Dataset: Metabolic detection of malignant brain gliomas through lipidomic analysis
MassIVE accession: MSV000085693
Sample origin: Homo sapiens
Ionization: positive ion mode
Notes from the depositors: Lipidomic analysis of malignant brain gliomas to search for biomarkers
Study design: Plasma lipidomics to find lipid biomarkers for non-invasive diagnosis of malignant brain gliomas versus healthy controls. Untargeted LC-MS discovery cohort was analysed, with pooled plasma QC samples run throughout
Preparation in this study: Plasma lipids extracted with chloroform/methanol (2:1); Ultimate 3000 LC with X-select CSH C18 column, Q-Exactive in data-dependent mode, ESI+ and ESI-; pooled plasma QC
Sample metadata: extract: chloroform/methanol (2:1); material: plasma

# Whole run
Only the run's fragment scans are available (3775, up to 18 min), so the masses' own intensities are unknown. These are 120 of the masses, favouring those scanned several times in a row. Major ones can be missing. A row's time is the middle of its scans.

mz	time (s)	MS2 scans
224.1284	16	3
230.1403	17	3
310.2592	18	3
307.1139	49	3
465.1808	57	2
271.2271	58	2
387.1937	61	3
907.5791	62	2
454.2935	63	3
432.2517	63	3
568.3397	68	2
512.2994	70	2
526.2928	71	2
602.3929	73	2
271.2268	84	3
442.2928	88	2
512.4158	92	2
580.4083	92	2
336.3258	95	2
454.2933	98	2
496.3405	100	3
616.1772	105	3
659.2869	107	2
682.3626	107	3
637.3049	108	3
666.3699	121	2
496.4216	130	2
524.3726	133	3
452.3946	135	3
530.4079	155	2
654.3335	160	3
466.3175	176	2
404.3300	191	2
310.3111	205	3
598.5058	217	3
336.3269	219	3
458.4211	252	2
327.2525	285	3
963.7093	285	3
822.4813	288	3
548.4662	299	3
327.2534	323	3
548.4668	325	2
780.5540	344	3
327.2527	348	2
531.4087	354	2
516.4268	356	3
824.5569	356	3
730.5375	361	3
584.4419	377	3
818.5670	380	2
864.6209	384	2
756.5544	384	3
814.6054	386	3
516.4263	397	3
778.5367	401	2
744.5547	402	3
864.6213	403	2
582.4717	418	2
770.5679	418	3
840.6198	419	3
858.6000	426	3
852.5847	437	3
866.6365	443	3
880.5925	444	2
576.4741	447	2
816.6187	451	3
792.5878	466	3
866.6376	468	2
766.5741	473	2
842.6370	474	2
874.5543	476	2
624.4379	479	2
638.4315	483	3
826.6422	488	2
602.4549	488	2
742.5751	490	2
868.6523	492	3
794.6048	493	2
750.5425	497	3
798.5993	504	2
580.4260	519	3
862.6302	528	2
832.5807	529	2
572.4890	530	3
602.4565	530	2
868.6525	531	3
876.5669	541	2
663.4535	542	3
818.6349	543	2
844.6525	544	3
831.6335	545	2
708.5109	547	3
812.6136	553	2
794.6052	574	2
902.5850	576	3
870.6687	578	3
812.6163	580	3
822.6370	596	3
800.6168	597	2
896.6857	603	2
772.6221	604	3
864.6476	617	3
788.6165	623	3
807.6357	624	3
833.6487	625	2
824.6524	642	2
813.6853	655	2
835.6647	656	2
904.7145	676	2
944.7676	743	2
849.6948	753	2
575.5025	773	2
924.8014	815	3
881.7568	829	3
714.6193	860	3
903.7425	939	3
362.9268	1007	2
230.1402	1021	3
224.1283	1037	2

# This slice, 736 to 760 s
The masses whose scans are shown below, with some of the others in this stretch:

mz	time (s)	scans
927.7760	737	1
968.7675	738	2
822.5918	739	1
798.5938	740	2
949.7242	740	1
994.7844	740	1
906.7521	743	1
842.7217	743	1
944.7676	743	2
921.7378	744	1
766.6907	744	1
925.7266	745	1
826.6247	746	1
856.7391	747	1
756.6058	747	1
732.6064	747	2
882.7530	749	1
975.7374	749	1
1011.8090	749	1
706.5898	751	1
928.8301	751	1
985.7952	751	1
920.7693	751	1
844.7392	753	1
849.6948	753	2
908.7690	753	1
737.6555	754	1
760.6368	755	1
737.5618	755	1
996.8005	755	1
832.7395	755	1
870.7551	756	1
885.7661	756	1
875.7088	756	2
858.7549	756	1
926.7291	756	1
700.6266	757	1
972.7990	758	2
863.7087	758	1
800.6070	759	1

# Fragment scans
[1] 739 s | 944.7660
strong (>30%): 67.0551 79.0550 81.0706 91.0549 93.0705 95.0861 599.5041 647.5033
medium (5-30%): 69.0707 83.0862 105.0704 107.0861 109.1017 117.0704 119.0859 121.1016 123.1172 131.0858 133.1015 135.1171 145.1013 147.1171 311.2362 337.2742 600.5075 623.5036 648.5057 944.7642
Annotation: [M+NH4]+ of TG 58:10, C61H98O6 (rule-based lipid annotation). Only the total of carbons and double bonds is known.
Peak assignments: 67.0551 = C5H7+ | 69.0707 = C5H9+ | 79.0550 = C6H7+ | 81.0706 = C6H9+ | 83.0862 = C6H11+ | 91.0549 = C7H7+ | 93.0705 = C7H9+ | 95.0861 = C7H11+ | 105.0704 = C8H9+ | 107.0861 = C8H11+ | 109.1017 = C8H13+ | 117.0704 = C9H9+ | 119.0859 = C9H11+ | 121.1016 = C9H13+ | 123.1172 = C9H15+ | 131.0858 = C10H11+ | 133.1015 = C10H13+ | 135.1171 = C10H15+ | 145.1013 = C11H13+ | 147.1171 = C11H15+ | 337.2742 = C21H37O3+ | 599.5041 = C39H67O4+ | 623.5036 = C41H67O4+ | 647.5033 = C43H67O4+ | 944.7642 = C61H102NO6+ precursor

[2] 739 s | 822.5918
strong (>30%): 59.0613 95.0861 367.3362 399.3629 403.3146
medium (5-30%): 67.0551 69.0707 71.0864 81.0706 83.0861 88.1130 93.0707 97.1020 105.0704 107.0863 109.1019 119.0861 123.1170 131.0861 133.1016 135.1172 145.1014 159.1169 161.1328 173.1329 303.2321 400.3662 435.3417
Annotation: By mass alone: 173.1329 C13H17+, 161.1328 C12H17+, 159.1169 C12H15+, 145.1014 C11H13+, 135.1172 C10H15+, 133.1016 C10H13+, 131.0861 C10H11+, 123.1170 C9H15+, 119.0861 C9H11+, 109.1019 C8H13+, 107.0863 C8H11+, 105.0704 C8H9+, 97.1020 C7H13+, 95.0861 C7H11+, 93.0707 C7H9+, 88.1130 C5H14N+, 83.0861 C6H11+, 81.0706 C6H9+, 71.0864 C5H11+, 69.0707 C5H9+, 67.0551 C5H7+, 59.0613 C2H7N2+.

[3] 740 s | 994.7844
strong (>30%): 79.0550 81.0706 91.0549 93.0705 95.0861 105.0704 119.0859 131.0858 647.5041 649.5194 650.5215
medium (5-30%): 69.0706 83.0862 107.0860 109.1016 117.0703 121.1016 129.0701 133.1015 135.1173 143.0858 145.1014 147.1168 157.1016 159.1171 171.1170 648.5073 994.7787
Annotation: The ion is C65H104NO6+. Confidence 1.00.
Peak assignments: 69.0706 = C5H9+ | 79.0550 = C6H7+ | 81.0706 = C6H9+ | 83.0862 = C6H11+ | 91.0549 = C7H7+ | 93.0705 = C7H9+ | 95.0861 = C7H11+ | 105.0704 = C8H9+ | 107.0860 = C8H11+ | 109.1016 = C8H13+ | 117.0703 = C9H9+ | 119.0859 = C9H11+ | 121.1016 = C9H13+ | 129.0701 = C10H9+ | 131.0858 = C10H11+ | 133.1015 = C10H13+ | 135.1173 = C10H15+ | 143.0858 = C11H11+ | 145.1014 = C11H13+ | 147.1168 = C11H15+ | 157.1016 = C12H13+ | 159.1171 = C12H15+ | 171.1170 = C13H15+ | 647.5041 = C43H67O4+ | 649.5194 = C43H69O4+ | 994.7787 = C65H104NO6+ precursor

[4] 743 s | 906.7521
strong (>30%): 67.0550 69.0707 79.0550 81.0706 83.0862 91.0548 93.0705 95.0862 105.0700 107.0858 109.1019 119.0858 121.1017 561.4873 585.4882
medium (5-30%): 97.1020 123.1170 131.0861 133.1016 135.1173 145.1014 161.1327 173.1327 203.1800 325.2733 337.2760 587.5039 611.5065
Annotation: The ion is C58H100NO6+. Confidence 0.99.
Peak assignments: 67.0550 = C5H7+ | 69.0707 = C5H9+ | 79.0550 = C6H7+ | 81.0706 = C6H9+ | 83.0862 = C6H11+ | 91.0548 = C7H7+ | 93.0705 = C7H9+ | 95.0862 = C7H11+ | 97.1020 = C7H13+ | 105.0700 = C8H9+ | 107.0858 = C8H11+ | 109.1019 = C8H13+ | 119.0858 = C9H11+ | 121.1017 = C9H13+ | 123.1170 = C9H15+ | 131.0861 = C10H11+ | 133.1016 = C10H13+ | 135.1173 = C10H15+ | 145.1014 = C11H13+ | 161.1327 = C12H17+ | 173.1327 = C13H17+ | 203.1800 = C15H23+ | 325.2733 = C20H37O3+ | 337.2760 = C21H37O3+ | 561.4873 = C36H65O4+ | 585.4882 = C38H65O4+ | 587.5039 = C38H67O4+ | 611.5065 = C40H67O4+

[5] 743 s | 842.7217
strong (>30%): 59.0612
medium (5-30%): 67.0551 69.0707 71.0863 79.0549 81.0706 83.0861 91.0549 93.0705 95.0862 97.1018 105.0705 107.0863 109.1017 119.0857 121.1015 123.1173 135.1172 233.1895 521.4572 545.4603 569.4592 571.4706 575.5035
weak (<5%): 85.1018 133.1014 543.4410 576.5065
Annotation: [M+NH4]+ of TG 50:5, C53H92O6 (rule-based lipid annotation). Only the total of carbons and double bonds is known.
Peak assignments: 67.0551 = C5H7+ | 69.0707 = C5H9+ | 71.0863 = C5H11+ | 79.0549 = C6H7+ | 81.0706 = C6H9+ | 83.0861 = C6H11+ | 85.1018 = C6H13+ | 91.0549 = C7H7+ | 93.0705 = C7H9+ | 95.0862 = C7H11+ | 97.1018 = C7H13+ | 105.0705 = C8H9+ | 107.0863 = C8H11+ | 109.1017 = C8H13+ | 119.0857 = C9H11+ | 121.1015 = C9H13+ | 123.1173 = C9H15+ | 133.1014 = C10H13+ | 135.1172 = C10H15+ | 521.4572 = C33H61O4+ | 543.4410 = C35H59O4+ | 545.4603 = C35H61O4+ | 569.4592 = C37H61O4+ | 575.5035 = C37H67O4+

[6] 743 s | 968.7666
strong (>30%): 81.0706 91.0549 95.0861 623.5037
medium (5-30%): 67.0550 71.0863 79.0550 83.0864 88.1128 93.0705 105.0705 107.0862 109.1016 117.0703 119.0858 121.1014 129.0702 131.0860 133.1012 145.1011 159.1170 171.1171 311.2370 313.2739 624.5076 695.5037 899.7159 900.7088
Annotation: The ion is C63H102NO6+. Confidence 1.00.
Peak assignments: 67.0550 = C5H7+ | 71.0863 = C5H11+ | 79.0550 = C6H7+ | 81.0706 = C6H9+ | 83.0864 = C6H11+ | 91.0549 = C7H7+ | 93.0705 = C7H9+ | 95.0861 = C7H11+ | 105.0705 = C8H9+ | 107.0862 = C8H11+ | 109.1016 = C8H13+ | 117.0703 = C9H9+ | 119.0858 = C9H11+ | 121.1014 = C9H13+ | 129.0702 = C10H9+ | 131.0860 = C10H11+ | 133.1012 = C10H13+ | 145.1011 = C11H13+ | 159.1170 = C12H15+ | 171.1171 = C13H15+ | 311.2370 = C22H31O+ | 313.2739 = C19H37O3+ | 623.5037 = C41H67O4+ | 695.5037 = C47H67O4+ | 899.7159 = C59H95O6+ (loss of C4H7N) | 900.7088 = C58H94NO6+ (loss of C5H8)

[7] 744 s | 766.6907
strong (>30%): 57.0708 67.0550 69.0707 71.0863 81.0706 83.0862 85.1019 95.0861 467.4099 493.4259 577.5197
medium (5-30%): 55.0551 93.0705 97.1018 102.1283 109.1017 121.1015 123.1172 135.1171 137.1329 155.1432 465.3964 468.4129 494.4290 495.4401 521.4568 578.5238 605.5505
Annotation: [M+NH4]+ of TG 44:1, C47H88O6 (rule-based lipid annotation).
Peak assignments: 55.0551 = C4H7+ | 57.0708 = C4H9+ | 67.0550 = C5H7+ | 69.0707 = C5H9+ | 71.0863 = C5H11+ | 81.0706 = C6H9+ | 83.0862 = C6H11+ | 85.1019 = C6H13+ | 93.0705 = C7H9+ | 95.0861 = C7H11+ | 97.1018 = C7H13+ | 102.1283 = C6H16N+ | 109.1017 = C8H13+ | 121.1015 = C9H13+ | 123.1172 = C9H15+ | 135.1171 = C10H15+ | 137.1329 = C10H17+ | 155.1432 = C10H19O+ | 465.3964 = C29H53O4+ | 467.4099 = C29H55O4+ | 493.4259 = C31H57O4+ | 495.4401 = C31H59O4+ | 521.4568 = C33H61O4+ | 577.5197 = C37H69O4+ | 605.5505 = C39H73O4+

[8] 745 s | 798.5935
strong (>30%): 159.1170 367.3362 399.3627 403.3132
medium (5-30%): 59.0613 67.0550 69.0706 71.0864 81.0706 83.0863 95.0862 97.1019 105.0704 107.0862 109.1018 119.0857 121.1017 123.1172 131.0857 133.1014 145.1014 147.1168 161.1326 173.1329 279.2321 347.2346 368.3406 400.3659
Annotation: By mass alone: 173.1329 C13H17+, 161.1326 C12H17+, 159.1170 C12H15+, 147.1168 C11H15+, 145.1014 C11H13+, 133.1014 C10H13+, 131.0857 C10H11+, 123.1172 C9H15+, 121.1017 C9H13+, 119.0857 C9H11+, 109.1018 C8H13+, 107.0862 C8H11+, 105.0704 C8H9+, 97.1019 C7H13+, 95.0862 C7H11+, 83.0863 C6H11+, 81.0706 C6H9+, 71.0864 C5H11+, 69.0706 C5H9+, 67.0550 C5H7+, 59.0613 C2H7N2+.

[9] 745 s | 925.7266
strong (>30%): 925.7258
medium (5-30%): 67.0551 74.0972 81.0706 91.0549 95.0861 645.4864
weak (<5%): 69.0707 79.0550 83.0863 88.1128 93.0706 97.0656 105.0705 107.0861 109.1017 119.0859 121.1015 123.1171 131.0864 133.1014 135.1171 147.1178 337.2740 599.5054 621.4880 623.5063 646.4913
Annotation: Tentative composition C59H98NaO6+.
Peak assignments: 67.0551 = C5H7+ | 69.0707 = C5H9+ | 79.0550 = C6H7+ | 81.0706 = C6H9+ | 83.0863 = C6H11+ | 91.0549 = C7H7+ | 93.0706 = C7H9+ | 95.0861 = C7H11+ | 97.0656 = C6H9O+ | 105.0705 = C8H9+ | 107.0861 = C8H11+ | 109.1017 = C8H13+ | 119.0859 = C9H11+ | 121.1015 = C9H13+ | 123.1171 = C9H15+ | 131.0864 = C10H11+ | 133.1014 = C10H13+ | 135.1171 = C10H15+ | 147.1178 = C11H15+ | 645.4864 = C41H66NaO4+ | 925.7258 = C59H98NaO6+ precursor

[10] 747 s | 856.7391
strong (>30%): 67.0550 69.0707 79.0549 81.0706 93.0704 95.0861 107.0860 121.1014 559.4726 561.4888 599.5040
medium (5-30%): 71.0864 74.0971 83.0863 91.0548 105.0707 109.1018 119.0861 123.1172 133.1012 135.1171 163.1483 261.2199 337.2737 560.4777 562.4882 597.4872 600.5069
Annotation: The ion is C54H98NO6+. Confidence 1.00.
Peak assignments: 67.0550 = C5H7+ | 69.0707 = C5H9+ | 71.0864 = C5H11+ | 79.0549 = C6H7+ | 81.0706 = C6H9+ | 83.0863 = C6H11+ | 91.0548 = C7H7+ | 93.0704 = C7H9+ | 95.0861 = C7H11+ | 105.0707 = C8H9+ | 107.0860 = C8H11+ | 109.1018 = C8H13+ | 119.0861 = C9H11+ | 121.1014 = C9H13+ | 123.1172 = C9H15+ | 133.1012 = C10H13+ | 135.1171 = C10H15+ | 163.1483 = C12H19+ | 337.2737 = C21H37O3+ | 559.4726 = C36H63O4+ | 561.4888 = C36H65O4+ | 562.4882 = C35H64NO4+ | 597.4872 = C39H65O4+ | 599.5040 = C39H67O4+

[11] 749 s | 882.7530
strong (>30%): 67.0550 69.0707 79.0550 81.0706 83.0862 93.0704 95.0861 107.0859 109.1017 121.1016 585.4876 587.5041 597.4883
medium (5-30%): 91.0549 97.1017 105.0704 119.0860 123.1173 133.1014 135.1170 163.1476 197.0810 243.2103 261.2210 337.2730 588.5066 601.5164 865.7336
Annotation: Lipid: TG 53:6 (C56H96O6, [M+NH4]+).
Peak assignments: 67.0550 = C5H7+ | 69.0707 = C5H9+ | 79.0550 = C6H7+ | 81.0706 = C6H9+ | 83.0862 = C6H11+ | 91.0549 = C7H7+ | 93.0704 = C7H9+ | 95.0861 = C7H11+ | 97.1017 = C7H13+ | 105.0704 = C8H9+ | 107.0859 = C8H11+ | 109.1017 = C8H13+ | 119.0860 = C9H11+ | 121.1016 = C9H13+ | 123.1173 = C9H15+ | 133.1014 = C10H13+ | 135.1170 = C10H15+ | 197.0810 = C10H13O4+ | 261.2210 = C18H29O+ | 585.4876 = C38H65O4+ | 587.5041 = C38H67O4+ | 597.4883 = C39H65O4+ | 865.7336 = C56H97O6+ (loss of NH3)

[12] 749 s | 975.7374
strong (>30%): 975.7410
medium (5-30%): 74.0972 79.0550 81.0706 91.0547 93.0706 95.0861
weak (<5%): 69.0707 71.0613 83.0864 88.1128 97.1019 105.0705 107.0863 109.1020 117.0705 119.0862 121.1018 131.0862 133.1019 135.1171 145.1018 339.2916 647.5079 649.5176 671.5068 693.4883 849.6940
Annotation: The ion is C63H100NaO6+. This ion alone may not settle the call. Confidence 0.94.
Peak assignments: 69.0707 = C5H9+ | 79.0550 = C6H7+ | 81.0706 = C6H9+ | 83.0864 = C6H11+ | 91.0547 = C7H7+ | 93.0706 = C7H9+ | 95.0861 = C7H11+ | 97.1019 = C7H13+ | 105.0705 = C8H9+ | 107.0863 = C8H11+ | 109.1020 = C8H13+ | 117.0705 = C9H9+ | 119.0862 = C9H11+ | 121.1018 = C9H13+ | 131.0862 = C10H11+ | 133.1019 = C10H13+ | 135.1171 = C10H15+ | 145.1018 = C11H13+ | 339.2916 = C21H39O3+ | 649.5176 = C41H70NaO4+ | 975.7410 = C63H100NaO6+ precursor

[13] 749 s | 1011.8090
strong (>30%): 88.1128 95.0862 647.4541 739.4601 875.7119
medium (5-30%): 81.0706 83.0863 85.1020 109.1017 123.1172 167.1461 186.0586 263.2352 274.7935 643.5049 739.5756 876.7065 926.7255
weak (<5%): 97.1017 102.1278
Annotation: Tentative composition C65H107N2O6+. This ion alone may not settle the call. Confidence 0.76.
Peak assignments: 81.0706 = C6H9+ | 83.0863 = C6H11+ | 85.1020 = C6H13+ | 88.1128 = C5H14N+ | 95.0862 = C7H11+ | 97.1017 = C7H13+ | 102.1278 = C6H16N+ | 109.1017 = C8H13+ | 123.1172 = C9H15+ | 263.2352 = C13H31N2O3+ | 643.5049 = C39H67N2O5+ | 647.4541 = C41H61NO5+• | 875.7119 = C57H95O6+ | 876.7065 = C56H94NO6+ | 926.7255 = C60H96NO6+ (loss of C5H11N)

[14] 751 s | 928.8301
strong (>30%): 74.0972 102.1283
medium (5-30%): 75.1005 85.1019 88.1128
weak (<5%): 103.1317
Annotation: Tentative composition C59H110NO6+. A better scan would help confirm this. Confidence 0.82.
Peak assignments: 85.1019 = C6H13+

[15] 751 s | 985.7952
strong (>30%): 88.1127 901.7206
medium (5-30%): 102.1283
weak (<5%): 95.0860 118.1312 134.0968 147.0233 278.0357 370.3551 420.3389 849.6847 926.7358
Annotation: The ion is C63H105N2O6+. This ion alone may not settle the call. Confidence 0.93.
Peak assignments: 88.1127 = C5H14N+ | 102.1283 = C6H16N+ | 901.7206 = C61H93N2O3+

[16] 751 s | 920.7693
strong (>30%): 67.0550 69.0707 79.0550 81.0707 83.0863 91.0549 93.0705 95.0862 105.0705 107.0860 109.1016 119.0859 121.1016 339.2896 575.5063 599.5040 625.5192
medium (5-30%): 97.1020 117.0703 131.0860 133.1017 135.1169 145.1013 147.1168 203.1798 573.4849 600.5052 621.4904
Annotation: Level 3: TG 56:8 | C59H98O6 | [M+NH4]+.
Peak assignments: 67.0550 = C5H7+ | 69.0707 = C5H9+ | 79.0550 = C6H7+ | 81.0707 = C6H9+ | 83.0863 = C6H11+ | 91.0549 = C7H7+ | 93.0705 = C7H9+ | 95.0862 = C7H11+ | 97.1020 = C7H13+ | 105.0705 = C8H9+ | 107.0860 = C8H11+ | 109.1016 = C8H13+ | 117.0703 = C9H9+ | 119.0859 = C9H11+ | 121.1016 = C9H13+ | 131.0860 = C10H11+ | 133.1017 = C10H13+ | 135.1169 = C10H15+ | 145.1013 = C11H13+ | 147.1168 = C11H15+ | 203.1798 = C15H23+ | 339.2896 = C21H39O3+ | 575.5063 = C37H67O4+ | 599.5040 = C39H67O4+ | 621.4904 = C41H65O4+ | 625.5192 = C41H69O4+

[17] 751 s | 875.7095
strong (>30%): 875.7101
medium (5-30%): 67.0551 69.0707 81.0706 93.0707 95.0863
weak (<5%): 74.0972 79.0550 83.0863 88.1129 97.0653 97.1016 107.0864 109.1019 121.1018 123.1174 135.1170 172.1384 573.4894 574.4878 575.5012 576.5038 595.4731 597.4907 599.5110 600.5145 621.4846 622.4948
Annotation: Ion C55H96NaO6+, likely [M+Na]+ of C55H96O6; structure open. Confidence 0.90.
Peak assignments: 67.0551 = C5H7+ | 69.0707 = C5H9+ | 79.0550 = C6H7+ | 81.0706 = C6H9+ | 83.0863 = C6H11+ | 93.0707 = C7H9+ | 95.0863 = C7H11+ | 97.0653 = C6H9O+ | 97.1016 = C7H13+ | 107.0864 = C8H11+ | 109.1019 = C8H13+ | 121.1018 = C9H13+ | 123.1174 = C9H15+ | 135.1170 = C10H15+ | 575.5012 = C35H68NaO4+ | 621.4846 = C39H66NaO4+ | 875.7101 = C55H96NaO6+ precursor

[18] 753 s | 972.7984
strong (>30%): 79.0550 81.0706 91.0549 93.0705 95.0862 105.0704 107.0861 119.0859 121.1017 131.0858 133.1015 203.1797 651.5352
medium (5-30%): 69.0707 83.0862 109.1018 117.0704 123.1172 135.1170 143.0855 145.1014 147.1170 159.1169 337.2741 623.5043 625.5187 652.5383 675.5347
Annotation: [M+NH4]+ of TG 60:10, C63H102O6 (rule-based lipid annotation). Only the total of carbons and double bonds is known.
Peak assignments: 69.0707 = C5H9+ | 79.0550 = C6H7+ | 81.0706 = C6H9+ | 83.0862 = C6H11+ | 91.0549 = C7H7+ | 93.0705 = C7H9+ | 95.0862 = C7H11+ | 105.0704 = C8H9+ | 107.0861 = C8H11+ | 109.1018 = C8H13+ | 117.0704 = C9H9+ | 119.0859 = C9H11+ | 121.1017 = C9H13+ | 123.1172 = C9H15+ | 131.0858 = C10H11+ | 133.1015 = C10H13+ | 135.1170 = C10H15+ | 143.0855 = C11H11+ | 145.1014 = C11H13+ | 147.1170 = C11H15+ | 159.1169 = C12H15+ | 203.1797 = C15H23+ | 337.2741 = C21H37O3+ | 623.5043 = C41H67O4+ | 625.5187 = C41H69O4+ | 651.5352 = C43H71O4+ | 675.5347 = C45H71O4+

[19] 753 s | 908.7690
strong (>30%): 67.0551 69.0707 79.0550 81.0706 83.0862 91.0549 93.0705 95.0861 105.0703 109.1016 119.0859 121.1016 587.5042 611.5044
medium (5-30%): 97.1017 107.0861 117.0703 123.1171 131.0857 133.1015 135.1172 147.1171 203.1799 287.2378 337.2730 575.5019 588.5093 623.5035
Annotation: [M+NH4]+ of TG 55:7, C58H98O6 (rule-based lipid annotation).
Peak assignments: 67.0551 = C5H7+ | 69.0707 = C5H9+ | 79.0550 = C6H7+ | 81.0706 = C6H9+ | 83.0862 = C6H11+ | 91.0549 = C7H7+ | 93.0705 = C7H9+ | 95.0861 = C7H11+ | 97.1017 = C7H13+ | 105.0703 = C8H9+ | 107.0861 = C8H11+ | 109.1016 = C8H13+ | 117.0703 = C9H9+ | 119.0859 = C9H11+ | 121.1016 = C9H13+ | 123.1171 = C9H15+ | 131.0857 = C10H11+ | 133.1015 = C10H13+ | 135.1172 = C10H15+ | 147.1171 = C11H15+ | 203.1799 = C15H23+ | 287.2378 = C20H31O+ | 587.5042 = C38H67O4+ | 611.5044 = C40H67O4+ | 623.5035 = C41H67O4+

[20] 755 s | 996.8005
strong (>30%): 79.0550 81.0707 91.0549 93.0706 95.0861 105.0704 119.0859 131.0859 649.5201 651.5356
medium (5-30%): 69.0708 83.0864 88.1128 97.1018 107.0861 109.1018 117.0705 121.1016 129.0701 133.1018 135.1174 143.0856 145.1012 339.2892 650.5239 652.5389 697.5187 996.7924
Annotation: The ion is C65H106NO6+. Confidence 1.00. Class: Glycerolipids.
Peak assignments: 69.0708 = C5H9+ | 79.0550 = C6H7+ | 81.0707 = C6H9+ | 83.0864 = C6H11+ | 91.0549 = C7H7+ | 93.0706 = C7H9+ | 95.0861 = C7H11+ | 97.1018 = C7H13+ | 105.0704 = C8H9+ | 107.0861 = C8H11+ | 109.1018 = C8H13+ | 117.0705 = C9H9+ | 119.0859 = C9H11+ | 121.1016 = C9H13+ | 129.0701 = C10H9+ | 131.0859 = C10H11+ | 133.1018 = C10H13+ | 135.1174 = C10H15+ | 143.0856 = C11H11+ | 145.1012 = C11H13+ | 339.2892 = C21H39O3+ | 649.5201 = C43H69O4+ | 651.5356 = C43H71O4+ | 697.5187 = C47H69O4+

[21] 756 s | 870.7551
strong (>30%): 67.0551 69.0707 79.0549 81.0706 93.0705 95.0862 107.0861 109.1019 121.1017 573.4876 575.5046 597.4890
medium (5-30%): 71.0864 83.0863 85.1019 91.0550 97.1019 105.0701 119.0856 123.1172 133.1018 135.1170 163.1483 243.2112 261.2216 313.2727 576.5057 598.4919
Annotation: Elutes with scan 17, and the two masses fit one molecule, C55H96O6, as [M+Na]+ there and [M+NH4]+ here. [M+NH4]+ of TG 52:5, C55H96O6 (rule-based lipid annotation). Sum composition; the individual chains are not resolved.
Peak assignments: 67.0551 = C5H7+ | 69.0707 = C5H9+ | 71.0864 = C5H11+ | 79.0549 = C6H7+ | 81.0706 = C6H9+ | 83.0863 = C6H11+ | 85.1019 = C6H13+ | 91.0550 = C7H7+ | 93.0705 = C7H9+ | 95.0862 = C7H11+ | 97.1019 = C7H13+ | 105.0701 = C8H9+ | 107.0861 = C8H11+ | 109.1019 = C8H13+ | 119.0856 = C9H11+ | 121.1017 = C9H13+ | 123.1172 = C9H15+ | 133.1018 = C10H13+ | 135.1170 = C10H15+ | 163.1483 = C12H19+ | 243.2112 = C18H27+ | 261.2216 = C18H29O+ | 573.4876 = C37H65O4+ | 575.5046 = C37H67O4+ | 597.4890 = C39H65O4+

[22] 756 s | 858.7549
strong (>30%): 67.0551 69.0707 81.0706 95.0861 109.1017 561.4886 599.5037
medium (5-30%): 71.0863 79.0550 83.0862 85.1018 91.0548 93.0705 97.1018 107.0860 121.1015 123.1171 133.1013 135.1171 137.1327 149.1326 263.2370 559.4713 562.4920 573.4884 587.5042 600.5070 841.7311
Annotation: triacylglycerol; TG 51:4; C54H96O6; [M+NH4]+. Sum composition; the individual chains are not resolved.
Peak assignments: 67.0551 = C5H7+ | 69.0707 = C5H9+ | 71.0863 = C5H11+ | 79.0550 = C6H7+ | 81.0706 = C6H9+ | 83.0862 = C6H11+ | 85.1018 = C6H13+ | 91.0548 = C7H7+ | 93.0705 = C7H9+ | 95.0861 = C7H11+ | 97.1018 = C7H13+ | 107.0860 = C8H11+ | 109.1017 = C8H13+ | 121.1015 = C9H13+ | 123.1171 = C9H15+ | 133.1013 = C10H13+ | 135.1171 = C10H15+ | 137.1327 = C10H17+ | 149.1326 = C11H17+ | 263.2370 = C18H31O+ | 559.4713 = C36H63O4+ | 561.4886 = C36H65O4+ | 573.4884 = C37H65O4+ | 587.5042 = C38H67O4+ | 599.5037 = C39H67O4+ | 841.7311 = C54H97O6+ (loss of NH3)

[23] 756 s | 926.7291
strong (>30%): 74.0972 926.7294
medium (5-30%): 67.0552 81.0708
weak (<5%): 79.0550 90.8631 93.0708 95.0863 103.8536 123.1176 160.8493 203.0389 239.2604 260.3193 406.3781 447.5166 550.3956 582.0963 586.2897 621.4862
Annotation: By mass alone: 81.0708 C6H9+, 74.0972 C4H12N+, 67.0552 C5H7+.

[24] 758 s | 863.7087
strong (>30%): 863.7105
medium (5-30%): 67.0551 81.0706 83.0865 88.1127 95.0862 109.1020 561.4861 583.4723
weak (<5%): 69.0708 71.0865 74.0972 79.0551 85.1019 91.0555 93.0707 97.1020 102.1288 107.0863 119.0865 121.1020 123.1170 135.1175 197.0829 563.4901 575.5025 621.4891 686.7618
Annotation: Elutes with scan 22, and together they fit one molecule, C54H96O6, as [M+NH4]+ there and [M+Na]+ here. That would make the ion C54H96NaO6+.
Peak assignments: 67.0551 = C5H7+ | 69.0708 = C5H9+ | 71.0865 = C5H11+ | 79.0551 = C6H7+ | 81.0706 = C6H9+ | 83.0865 = C6H11+ | 85.1019 = C6H13+ | 91.0555 = C7H7+ | 93.0707 = C7H9+ | 95.0862 = C7H11+ | 97.1020 = C7H13+ | 107.0863 = C8H11+ | 109.1020 = C8H13+ | 119.0865 = C9H11+ | 121.1020 = C9H13+ | 123.1170 = C9H15+ | 135.1175 = C10H15+ | 197.0829 = C10H13O4+ | 561.4861 = C34H66NaO4+ | 621.4891 = C39H66NaO4+ | 863.7105 = C54H96NaO6+ precursor

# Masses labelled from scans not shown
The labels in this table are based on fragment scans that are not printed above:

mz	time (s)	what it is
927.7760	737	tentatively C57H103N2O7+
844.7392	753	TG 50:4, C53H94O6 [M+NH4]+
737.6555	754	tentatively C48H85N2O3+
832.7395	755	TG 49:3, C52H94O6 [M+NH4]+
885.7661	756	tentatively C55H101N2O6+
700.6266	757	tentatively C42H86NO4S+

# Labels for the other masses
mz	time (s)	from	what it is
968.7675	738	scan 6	C63H102NO6+
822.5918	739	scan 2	unlabelled
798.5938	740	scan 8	unlabelled
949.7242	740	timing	probably [M+Na]+ of the molecule that gives 944.7676 (TG 58:10)
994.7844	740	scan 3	C65H104NO6+
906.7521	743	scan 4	C58H100NO6+
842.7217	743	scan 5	TG 50:5, C53H92O6 [M+NH4]+
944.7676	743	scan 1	TG 58:10, C61H98O6 [M+NH4]+
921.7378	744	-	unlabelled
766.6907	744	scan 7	TG 44:1, C47H88O6 [M+NH4]+
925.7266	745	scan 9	tentatively C59H98NaO6+
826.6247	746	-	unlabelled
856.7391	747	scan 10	C54H98NO6+
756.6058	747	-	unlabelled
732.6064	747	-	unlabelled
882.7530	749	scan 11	TG 53:6, C56H96O6 [M+NH4]+
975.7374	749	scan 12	probably C63H100NaO6+
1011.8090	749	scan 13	tentatively C65H107N2O6+
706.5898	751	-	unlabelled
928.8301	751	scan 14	tentatively C59H110NO6+
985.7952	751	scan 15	probably C63H105N2O6+
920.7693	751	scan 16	TG 56:8, C59H98O6 [M+NH4]+
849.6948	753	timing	probably [M+Na]+ of the molecule that gives 844.7392 (TG 50:4)
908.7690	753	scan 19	TG 55:7, C58H98O6 [M+NH4]+
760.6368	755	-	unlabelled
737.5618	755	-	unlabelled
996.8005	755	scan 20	C65H106NO6+
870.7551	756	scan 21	TG 52:5, C55H96O6 [M+NH4]+
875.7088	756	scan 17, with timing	probably [M+Na]+ of the molecule that gives 870.7551 (TG 52:5)
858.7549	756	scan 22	TG 51:4, C54H96O6 [M+NH4]+
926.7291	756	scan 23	unlabelled
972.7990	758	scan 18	TG 60:10, C63H102O6 [M+NH4]+
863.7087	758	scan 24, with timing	probably [M+Na]+ of the molecule that gives 858.7549 (TG 51:4)
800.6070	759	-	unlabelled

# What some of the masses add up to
- At 743 s, 2 masses probably come from one molecule, TG 58:10 (C61H98O6): 944.7676 [M+NH4]+ and 949.7242 [M+Na]+.
- At 753 s, 2 masses probably come from one molecule, TG 50:4 (C53H94O6): 844.7392 [M+NH4]+ and 849.6948 [M+Na]+.
- At 756 s, 2 masses probably come from one molecule, TG 52:5 (C55H96O6): 870.7551 [M+NH4]+ and 875.7088 [M+Na]+.
- At 756 s, 2 masses probably come from one molecule, TG 51:4 (C54H96O6): 858.7549 [M+NH4]+ and 863.7087 [M+Na]+.